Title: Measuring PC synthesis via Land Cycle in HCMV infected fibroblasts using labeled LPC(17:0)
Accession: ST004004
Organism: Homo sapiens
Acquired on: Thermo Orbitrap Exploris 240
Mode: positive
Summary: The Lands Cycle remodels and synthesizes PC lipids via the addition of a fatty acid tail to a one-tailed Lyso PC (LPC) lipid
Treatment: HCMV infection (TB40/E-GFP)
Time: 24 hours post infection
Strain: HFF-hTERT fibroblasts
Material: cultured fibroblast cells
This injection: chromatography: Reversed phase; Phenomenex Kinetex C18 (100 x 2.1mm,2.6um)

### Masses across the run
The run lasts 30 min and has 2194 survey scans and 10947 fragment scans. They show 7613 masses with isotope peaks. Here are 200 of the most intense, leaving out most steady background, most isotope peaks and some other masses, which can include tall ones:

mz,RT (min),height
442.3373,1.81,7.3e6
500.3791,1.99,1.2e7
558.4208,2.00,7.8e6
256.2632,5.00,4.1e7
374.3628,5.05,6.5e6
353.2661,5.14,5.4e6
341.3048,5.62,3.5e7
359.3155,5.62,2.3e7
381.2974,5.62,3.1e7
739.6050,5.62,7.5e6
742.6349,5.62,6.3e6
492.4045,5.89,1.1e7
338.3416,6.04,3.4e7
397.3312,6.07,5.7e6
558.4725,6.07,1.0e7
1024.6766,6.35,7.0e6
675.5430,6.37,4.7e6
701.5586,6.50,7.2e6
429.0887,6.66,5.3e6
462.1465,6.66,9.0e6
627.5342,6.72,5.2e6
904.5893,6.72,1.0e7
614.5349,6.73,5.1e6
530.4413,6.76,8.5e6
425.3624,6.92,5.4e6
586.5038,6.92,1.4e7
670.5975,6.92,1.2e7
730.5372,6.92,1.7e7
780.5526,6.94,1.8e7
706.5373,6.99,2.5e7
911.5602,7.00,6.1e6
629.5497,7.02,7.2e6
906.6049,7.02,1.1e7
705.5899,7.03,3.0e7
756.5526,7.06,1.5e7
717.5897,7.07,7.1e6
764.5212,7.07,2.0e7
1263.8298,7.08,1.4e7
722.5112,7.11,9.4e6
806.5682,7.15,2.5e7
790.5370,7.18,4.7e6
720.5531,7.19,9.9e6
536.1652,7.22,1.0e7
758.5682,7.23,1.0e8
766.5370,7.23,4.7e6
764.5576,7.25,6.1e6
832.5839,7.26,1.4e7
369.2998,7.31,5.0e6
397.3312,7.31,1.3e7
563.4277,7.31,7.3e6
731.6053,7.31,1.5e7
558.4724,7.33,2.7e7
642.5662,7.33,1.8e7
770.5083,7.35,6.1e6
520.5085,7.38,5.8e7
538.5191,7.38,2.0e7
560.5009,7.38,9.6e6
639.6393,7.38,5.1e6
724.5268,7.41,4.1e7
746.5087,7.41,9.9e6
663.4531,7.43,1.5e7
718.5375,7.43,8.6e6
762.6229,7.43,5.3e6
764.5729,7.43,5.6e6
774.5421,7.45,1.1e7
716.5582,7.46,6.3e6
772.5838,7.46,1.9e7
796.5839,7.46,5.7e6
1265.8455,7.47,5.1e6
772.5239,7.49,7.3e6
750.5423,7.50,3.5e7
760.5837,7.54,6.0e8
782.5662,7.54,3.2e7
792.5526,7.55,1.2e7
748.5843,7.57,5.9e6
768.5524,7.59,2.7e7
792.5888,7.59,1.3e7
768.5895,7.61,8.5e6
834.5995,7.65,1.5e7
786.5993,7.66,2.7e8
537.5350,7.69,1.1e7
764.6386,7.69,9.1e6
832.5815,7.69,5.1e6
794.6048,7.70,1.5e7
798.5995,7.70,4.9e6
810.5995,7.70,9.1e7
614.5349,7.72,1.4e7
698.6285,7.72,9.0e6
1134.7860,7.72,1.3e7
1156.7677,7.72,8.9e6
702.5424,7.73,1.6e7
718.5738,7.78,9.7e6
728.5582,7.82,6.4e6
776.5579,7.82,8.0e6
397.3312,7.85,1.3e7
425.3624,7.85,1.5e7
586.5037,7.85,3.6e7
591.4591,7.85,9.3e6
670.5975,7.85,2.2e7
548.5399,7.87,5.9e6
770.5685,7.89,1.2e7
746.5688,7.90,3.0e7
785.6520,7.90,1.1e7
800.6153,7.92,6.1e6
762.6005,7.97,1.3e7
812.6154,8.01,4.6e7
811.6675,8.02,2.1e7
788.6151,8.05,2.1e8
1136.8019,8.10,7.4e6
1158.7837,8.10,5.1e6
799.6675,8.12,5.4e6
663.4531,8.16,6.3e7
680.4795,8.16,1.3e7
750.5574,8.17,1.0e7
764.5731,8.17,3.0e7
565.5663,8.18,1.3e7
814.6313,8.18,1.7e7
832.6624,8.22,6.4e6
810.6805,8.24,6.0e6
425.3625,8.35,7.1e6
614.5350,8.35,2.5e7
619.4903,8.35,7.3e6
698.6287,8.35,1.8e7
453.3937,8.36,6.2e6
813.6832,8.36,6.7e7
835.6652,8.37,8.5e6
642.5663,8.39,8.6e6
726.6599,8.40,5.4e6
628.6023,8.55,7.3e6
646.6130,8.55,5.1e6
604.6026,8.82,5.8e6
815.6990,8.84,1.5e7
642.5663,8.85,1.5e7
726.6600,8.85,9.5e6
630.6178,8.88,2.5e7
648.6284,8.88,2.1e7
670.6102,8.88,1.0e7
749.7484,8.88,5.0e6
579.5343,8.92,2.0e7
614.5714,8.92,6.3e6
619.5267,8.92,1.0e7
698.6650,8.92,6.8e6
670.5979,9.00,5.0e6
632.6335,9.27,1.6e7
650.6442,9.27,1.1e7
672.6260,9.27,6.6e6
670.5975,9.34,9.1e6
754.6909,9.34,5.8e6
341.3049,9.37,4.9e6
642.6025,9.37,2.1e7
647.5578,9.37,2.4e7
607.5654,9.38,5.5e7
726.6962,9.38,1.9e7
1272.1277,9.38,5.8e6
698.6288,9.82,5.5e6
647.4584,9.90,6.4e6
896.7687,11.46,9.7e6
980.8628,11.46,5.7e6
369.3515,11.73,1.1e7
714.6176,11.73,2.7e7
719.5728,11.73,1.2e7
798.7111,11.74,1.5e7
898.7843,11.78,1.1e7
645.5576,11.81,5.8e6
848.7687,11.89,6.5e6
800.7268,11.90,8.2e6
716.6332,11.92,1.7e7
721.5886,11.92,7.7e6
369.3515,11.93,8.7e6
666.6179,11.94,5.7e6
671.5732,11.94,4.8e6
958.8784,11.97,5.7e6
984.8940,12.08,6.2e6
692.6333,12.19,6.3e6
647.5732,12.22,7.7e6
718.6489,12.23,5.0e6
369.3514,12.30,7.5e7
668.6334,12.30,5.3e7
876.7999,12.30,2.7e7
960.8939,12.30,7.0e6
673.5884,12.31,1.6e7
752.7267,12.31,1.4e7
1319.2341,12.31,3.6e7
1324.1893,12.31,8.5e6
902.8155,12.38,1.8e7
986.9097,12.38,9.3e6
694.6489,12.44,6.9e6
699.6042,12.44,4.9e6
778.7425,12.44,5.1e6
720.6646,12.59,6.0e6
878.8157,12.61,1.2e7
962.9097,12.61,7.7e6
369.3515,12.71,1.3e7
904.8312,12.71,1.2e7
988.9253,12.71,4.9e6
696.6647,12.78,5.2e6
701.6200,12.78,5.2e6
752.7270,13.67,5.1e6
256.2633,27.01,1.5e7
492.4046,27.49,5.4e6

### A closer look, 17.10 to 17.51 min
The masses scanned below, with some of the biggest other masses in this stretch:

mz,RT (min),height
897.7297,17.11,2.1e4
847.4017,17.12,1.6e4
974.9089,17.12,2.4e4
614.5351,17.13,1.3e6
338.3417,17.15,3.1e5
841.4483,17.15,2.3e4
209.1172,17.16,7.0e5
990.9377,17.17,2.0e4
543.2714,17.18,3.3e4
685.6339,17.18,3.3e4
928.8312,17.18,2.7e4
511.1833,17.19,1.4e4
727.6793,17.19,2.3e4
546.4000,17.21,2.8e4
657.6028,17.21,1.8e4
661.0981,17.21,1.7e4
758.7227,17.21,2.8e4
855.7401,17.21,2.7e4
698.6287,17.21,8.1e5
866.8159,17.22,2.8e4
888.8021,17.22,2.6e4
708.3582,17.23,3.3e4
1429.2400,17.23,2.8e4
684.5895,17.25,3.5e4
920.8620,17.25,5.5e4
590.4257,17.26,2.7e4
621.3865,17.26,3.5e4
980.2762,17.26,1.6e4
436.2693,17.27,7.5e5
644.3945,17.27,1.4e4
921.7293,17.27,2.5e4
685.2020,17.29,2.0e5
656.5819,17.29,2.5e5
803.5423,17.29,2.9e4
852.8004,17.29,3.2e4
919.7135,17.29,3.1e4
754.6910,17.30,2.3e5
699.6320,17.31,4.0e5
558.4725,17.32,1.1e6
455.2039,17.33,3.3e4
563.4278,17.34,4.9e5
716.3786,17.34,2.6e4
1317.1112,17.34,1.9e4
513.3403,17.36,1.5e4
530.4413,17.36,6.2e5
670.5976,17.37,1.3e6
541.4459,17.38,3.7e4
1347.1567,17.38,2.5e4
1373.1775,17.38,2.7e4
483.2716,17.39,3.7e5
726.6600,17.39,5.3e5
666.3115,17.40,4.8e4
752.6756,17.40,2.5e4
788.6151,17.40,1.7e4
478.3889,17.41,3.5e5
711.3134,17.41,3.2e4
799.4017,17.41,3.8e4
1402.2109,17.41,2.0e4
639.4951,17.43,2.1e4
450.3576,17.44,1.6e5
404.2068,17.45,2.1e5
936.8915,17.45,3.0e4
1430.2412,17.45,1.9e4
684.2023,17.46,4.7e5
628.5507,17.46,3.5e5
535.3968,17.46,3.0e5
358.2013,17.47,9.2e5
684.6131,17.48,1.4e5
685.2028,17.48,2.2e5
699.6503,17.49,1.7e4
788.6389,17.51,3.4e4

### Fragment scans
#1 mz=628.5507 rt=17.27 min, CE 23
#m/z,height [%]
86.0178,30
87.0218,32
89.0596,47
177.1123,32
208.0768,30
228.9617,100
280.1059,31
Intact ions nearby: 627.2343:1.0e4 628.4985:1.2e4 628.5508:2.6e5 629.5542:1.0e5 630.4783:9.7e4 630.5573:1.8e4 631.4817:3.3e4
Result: Best ion formula, uncertain: C37H74NO6+. This scan alone may not settle the call. Some main peaks are unassigned, so the spectrum may be mixed.

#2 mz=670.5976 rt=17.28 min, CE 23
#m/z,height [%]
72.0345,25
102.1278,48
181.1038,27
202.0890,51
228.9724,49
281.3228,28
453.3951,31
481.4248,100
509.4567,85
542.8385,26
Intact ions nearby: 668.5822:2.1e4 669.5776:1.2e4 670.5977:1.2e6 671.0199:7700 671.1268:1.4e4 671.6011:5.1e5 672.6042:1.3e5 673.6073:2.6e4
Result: Ion formula C40H80NO6+; adduct and structure open. This scan alone may not settle the call.

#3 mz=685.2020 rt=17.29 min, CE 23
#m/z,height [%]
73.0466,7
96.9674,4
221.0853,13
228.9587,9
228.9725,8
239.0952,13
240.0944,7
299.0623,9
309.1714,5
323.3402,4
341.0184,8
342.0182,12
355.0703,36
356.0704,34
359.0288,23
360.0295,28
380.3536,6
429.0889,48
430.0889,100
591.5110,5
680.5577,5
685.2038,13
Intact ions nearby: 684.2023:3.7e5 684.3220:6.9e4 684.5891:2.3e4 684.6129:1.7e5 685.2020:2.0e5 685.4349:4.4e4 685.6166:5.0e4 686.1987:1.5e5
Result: Likely siloxane background ion. The spectrum may be mixed.

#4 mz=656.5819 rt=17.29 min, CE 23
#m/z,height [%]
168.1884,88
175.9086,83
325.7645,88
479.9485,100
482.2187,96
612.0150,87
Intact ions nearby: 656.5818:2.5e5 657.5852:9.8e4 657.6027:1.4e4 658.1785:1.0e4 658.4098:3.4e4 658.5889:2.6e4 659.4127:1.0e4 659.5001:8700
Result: Best ion formula, uncertain: C39H78NO6+. This scan alone may not settle the call. Some main peaks are unassigned, so the spectrum may be mixed.

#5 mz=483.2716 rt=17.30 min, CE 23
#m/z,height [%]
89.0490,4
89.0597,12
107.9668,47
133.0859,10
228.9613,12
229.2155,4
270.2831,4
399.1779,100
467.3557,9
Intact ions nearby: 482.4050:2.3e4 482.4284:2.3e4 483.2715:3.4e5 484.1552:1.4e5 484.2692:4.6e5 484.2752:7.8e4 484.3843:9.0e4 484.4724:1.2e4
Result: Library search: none. Formula: undetermined.

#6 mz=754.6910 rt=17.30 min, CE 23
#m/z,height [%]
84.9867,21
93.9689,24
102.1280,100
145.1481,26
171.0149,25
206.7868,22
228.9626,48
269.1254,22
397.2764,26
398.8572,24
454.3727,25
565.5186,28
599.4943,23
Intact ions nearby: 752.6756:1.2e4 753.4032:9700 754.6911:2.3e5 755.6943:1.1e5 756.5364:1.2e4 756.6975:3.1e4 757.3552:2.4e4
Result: Best ion formula, uncertain: C46H92NO6+.

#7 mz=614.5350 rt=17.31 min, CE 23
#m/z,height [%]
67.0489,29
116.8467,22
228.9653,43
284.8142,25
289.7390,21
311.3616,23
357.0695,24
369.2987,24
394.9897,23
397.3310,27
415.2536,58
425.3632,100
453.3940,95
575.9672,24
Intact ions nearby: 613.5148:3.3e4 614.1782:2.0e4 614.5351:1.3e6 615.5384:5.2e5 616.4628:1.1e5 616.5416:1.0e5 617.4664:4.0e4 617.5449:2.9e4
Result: Likely formula C36H68O6 ([M+NH4]+, ion C36H72NO6+). Some main peaks are unassigned, so the spectrum may be mixed.

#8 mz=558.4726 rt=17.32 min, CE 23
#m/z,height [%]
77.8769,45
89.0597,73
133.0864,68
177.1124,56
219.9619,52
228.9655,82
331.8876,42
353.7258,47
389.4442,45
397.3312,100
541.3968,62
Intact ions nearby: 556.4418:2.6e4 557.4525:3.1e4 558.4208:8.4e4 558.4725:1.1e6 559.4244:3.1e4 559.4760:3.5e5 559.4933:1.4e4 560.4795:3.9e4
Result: Best ion formula, uncertain: C32H64NO6+.

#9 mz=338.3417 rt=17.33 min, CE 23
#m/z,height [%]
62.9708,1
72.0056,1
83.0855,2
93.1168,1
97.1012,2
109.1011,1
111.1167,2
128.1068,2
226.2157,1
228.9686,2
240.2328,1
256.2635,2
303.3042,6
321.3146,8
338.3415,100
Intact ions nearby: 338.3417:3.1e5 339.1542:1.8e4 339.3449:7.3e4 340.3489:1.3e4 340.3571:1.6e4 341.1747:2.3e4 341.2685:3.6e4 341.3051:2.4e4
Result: Tentatively the lipid FA 22:1 amide (C22H43NO, [M+H]+).
Assigned peaks: 83.0855: C6H11+ | 97.1012: C7H13+ | 109.1011: C8H13+ | 111.1167: C8H15+ | 128.1068: C7H14NO+ | 226.2157: C14H28NO+ | 240.2328: C15H30NO+ (loss of C7H14) | 256.2635: C16H34NO+ (loss of C6H10) | 303.3042: C22H39+ (loss of H2O + NH3) | 321.3146: C22H41O+ (loss of NH3) | 338.3415: precursor

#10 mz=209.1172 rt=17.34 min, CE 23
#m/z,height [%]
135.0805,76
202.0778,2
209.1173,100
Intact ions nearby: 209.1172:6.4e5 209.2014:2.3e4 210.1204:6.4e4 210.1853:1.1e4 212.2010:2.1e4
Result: Likely formula C12H16O3 ([M+H]+, ion C12H17O3+).
Assigned peaks: 135.0805: C9H11O+ (loss of C3H6O2) | 209.1173: precursor

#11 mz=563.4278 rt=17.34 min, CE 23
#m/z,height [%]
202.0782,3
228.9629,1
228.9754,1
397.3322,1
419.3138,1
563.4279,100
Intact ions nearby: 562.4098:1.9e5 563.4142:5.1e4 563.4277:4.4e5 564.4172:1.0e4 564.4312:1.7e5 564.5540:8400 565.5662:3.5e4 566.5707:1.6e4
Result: Best ion formula, uncertain: C32H60NaO6+.

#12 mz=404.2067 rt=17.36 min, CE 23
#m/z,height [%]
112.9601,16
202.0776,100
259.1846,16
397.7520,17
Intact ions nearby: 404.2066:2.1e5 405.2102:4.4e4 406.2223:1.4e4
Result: Best ion formula, uncertain: C22H30NO6+. This scan alone may not settle the call.
Assigned peaks: 202.0776: C16H10+•
Chance of each structure for C22H26O6 [M+NH4]+: Tofogliflozin, CCc1ccc(Cc2ccc3c(c2)C2(OC3)OC(CO)C(O)C(O)C2O)cc1 24% | something else 76%

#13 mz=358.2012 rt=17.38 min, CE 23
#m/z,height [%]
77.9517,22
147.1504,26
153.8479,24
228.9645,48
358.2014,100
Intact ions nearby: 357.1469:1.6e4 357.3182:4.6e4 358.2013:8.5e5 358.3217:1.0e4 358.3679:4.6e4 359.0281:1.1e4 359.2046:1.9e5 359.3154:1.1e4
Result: Best ion formula, uncertain: C21H28NO4+.

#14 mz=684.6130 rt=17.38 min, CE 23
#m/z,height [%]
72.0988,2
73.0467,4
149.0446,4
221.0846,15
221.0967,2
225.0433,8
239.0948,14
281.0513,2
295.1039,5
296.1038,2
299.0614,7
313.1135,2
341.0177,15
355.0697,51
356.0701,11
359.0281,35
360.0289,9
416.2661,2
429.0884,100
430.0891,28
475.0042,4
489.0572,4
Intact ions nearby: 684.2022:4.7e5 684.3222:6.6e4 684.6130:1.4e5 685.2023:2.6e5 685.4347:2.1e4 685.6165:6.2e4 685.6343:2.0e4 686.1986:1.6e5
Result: Likely siloxane background ion. The spectrum may be mixed.

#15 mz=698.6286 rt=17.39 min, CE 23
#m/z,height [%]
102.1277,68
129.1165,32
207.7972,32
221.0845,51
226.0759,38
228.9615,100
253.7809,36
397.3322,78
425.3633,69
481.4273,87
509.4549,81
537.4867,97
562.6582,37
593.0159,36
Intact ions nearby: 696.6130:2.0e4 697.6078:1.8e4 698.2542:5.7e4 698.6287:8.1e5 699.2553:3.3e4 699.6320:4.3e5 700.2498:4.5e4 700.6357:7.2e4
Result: Ion formula C42H84NO6+; adduct and structure open. This scan alone may not settle the call.

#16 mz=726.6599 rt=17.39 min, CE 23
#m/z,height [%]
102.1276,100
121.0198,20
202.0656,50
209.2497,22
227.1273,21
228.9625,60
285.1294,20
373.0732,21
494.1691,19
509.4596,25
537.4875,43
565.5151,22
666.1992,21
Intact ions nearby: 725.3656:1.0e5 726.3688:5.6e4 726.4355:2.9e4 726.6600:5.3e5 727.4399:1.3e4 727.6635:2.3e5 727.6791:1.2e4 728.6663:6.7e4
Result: Ion formula C44H88NO6+; adduct and structure open.

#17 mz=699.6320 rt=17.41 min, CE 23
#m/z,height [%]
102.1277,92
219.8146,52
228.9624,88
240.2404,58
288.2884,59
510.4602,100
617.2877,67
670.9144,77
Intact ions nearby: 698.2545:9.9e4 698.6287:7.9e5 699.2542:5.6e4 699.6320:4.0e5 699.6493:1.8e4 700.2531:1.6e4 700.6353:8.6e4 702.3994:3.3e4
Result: Ion formula C42H84NO6+; adduct and structure open. The selected precursor is its M+1 isotope peak.

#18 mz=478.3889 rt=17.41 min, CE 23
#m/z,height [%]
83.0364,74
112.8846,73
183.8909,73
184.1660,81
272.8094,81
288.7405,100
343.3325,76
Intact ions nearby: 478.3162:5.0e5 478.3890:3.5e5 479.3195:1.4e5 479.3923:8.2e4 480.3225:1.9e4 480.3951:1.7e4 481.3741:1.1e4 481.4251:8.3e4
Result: Best ion formula, uncertain: C29H52NO4+. This scan alone may not settle the call. Some main peaks are unassigned, so the spectrum may be mixed. The spectrum may be mixed.

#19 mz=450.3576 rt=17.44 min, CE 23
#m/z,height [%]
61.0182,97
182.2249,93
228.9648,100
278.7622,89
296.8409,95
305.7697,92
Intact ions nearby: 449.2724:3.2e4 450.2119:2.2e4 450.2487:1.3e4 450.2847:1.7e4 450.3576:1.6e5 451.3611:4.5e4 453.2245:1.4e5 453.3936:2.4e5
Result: Best ion formula, uncertain: C27H48NO4+. Some main peaks are unassigned, so the spectrum may be mixed.

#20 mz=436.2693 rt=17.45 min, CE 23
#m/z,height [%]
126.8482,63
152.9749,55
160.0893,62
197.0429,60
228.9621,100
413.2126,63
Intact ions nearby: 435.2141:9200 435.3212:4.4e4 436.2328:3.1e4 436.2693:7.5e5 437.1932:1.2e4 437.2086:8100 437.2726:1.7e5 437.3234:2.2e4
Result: Best ion formula, uncertain: C24H38NO6+. This scan alone may not settle the call. Some main peaks are unassigned, so the spectrum may be mixed.

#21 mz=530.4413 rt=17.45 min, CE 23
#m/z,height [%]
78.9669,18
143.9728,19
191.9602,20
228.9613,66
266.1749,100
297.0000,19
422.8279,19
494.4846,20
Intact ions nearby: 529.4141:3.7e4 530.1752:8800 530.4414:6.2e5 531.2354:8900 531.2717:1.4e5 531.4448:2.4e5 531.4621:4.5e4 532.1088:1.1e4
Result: Best ion formula, uncertain: C30H60NO6+. This scan alone may not settle the call. Some main peaks are unassigned, so the spectrum may be mixed.

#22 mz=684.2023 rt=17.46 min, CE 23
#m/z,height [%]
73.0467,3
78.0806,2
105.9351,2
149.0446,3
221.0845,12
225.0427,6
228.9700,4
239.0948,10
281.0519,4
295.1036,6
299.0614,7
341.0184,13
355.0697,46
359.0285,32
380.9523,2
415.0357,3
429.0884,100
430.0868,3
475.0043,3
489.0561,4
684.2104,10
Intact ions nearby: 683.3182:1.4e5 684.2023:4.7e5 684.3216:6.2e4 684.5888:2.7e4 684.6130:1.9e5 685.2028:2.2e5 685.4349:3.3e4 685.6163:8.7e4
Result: Likely siloxane background ion.

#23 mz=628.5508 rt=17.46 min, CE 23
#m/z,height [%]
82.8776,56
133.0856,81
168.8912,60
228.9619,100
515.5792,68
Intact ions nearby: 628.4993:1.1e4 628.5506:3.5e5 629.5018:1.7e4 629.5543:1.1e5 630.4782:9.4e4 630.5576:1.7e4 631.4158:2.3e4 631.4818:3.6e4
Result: Ion formula C37H74NO6+; adduct and structure open. This scan alone may not settle the call. Some main peaks are unassigned, so the spectrum may be mixed.

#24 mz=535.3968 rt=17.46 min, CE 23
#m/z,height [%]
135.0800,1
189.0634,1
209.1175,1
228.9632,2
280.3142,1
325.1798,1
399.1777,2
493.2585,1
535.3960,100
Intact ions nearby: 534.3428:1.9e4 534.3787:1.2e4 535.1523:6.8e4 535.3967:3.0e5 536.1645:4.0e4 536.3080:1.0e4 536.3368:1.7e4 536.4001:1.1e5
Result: Best ion formula, uncertain: C30H56NaO6+. Another ion of the same compound would help confirm this.

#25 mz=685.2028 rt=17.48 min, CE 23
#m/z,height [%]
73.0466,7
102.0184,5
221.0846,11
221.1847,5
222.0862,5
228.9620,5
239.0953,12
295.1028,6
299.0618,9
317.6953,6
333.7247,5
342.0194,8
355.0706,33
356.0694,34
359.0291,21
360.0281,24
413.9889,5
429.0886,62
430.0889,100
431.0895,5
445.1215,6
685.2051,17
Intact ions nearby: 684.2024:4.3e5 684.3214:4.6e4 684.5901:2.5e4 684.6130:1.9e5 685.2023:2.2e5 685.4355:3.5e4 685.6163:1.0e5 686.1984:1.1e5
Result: Likely siloxane background ion. The spectrum may be mixed.

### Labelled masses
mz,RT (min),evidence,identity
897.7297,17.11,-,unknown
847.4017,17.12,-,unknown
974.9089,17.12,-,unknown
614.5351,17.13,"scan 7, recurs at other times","probably C36H68O6 [M+NH4]+ (the spectrum may be mixed) (perhaps background, or a peak's tail)"
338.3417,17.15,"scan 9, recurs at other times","tentatively FA 22:1 amide, C22H43NO [M+H]+, usually a lab contaminant (perhaps background, or a peak's tail)"
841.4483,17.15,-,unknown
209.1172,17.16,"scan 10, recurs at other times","probably C12H16O3 [M+H]+ (perhaps background, or a peak's tail)"
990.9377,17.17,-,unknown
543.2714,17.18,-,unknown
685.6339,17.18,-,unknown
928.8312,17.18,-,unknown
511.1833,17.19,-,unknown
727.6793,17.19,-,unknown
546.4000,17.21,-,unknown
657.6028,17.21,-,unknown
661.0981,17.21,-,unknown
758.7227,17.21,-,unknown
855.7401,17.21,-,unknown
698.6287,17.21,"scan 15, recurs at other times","probably C42H84NO6+ (perhaps background, or a peak's tail)"
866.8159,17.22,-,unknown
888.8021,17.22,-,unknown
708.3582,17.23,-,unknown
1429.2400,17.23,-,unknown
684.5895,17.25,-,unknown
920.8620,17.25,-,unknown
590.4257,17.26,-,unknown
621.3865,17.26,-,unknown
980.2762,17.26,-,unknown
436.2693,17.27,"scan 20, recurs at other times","tentatively C24H38NO6+ (the spectrum may be mixed) (perhaps background, or a peak's tail)"
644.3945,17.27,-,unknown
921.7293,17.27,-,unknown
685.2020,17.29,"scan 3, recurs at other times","probably a siloxane background ion (perhaps background, or a peak's tail)"
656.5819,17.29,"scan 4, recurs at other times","tentatively C39H78NO6+ (the spectrum may be mixed) (perhaps background, or a peak's tail)"
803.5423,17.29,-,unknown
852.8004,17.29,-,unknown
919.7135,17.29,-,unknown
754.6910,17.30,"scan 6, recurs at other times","tentatively C46H92NO6+ (perhaps background, or a peak's tail)"
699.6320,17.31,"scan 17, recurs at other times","perhaps an isotope peak of C42H84NO6+ (perhaps background, or a peak's tail)"
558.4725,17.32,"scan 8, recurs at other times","tentatively C32H64NO6+ (perhaps background, or a peak's tail)"
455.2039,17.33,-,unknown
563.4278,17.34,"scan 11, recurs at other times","tentatively C32H60NaO6+ (perhaps background, or a peak's tail)"
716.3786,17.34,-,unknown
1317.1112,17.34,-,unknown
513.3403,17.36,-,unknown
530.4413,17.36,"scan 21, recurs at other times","tentatively C30H60NO6+ (the spectrum may be mixed) (perhaps background, or a peak's tail)"
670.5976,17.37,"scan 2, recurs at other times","probably C40H80NO6+ (perhaps background, or a peak's tail)"
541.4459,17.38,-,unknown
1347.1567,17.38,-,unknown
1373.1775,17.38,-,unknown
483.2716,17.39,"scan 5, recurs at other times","unknown (perhaps background, or a peak's tail)"
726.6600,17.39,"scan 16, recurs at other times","probably C44H88NO6+ (perhaps background, or a peak's tail)"
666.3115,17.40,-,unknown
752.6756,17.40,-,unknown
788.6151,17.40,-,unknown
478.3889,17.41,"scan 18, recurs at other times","tentatively C29H52NO4+ (the spectrum may be mixed) (perhaps background, or a peak's tail)"
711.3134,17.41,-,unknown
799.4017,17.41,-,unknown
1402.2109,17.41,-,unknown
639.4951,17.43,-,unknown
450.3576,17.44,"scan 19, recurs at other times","tentatively C27H48NO4+ (the spectrum may be mixed) (perhaps background, or a peak's tail)"
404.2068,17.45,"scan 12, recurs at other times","tentatively C22H30NO6+ (perhaps background, or a peak's tail)"
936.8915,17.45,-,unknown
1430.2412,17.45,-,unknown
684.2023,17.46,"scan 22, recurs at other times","probably a siloxane background ion (perhaps background, or a peak's tail)"
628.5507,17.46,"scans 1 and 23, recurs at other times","tentatively C37H74NO6+ (the spectrum may be mixed) (perhaps background, or a peak's tail)"
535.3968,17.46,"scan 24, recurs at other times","tentatively C30H56NaO6+ (perhaps background, or a peak's tail)"
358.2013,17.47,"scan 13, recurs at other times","tentatively C21H28NO4+ (perhaps background, or a peak's tail)"
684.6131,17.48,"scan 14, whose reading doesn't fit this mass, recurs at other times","unknown (perhaps background, or a peak's tail)"
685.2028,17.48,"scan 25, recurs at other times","probably a siloxane background ion (perhaps background, or a peak's tail)"
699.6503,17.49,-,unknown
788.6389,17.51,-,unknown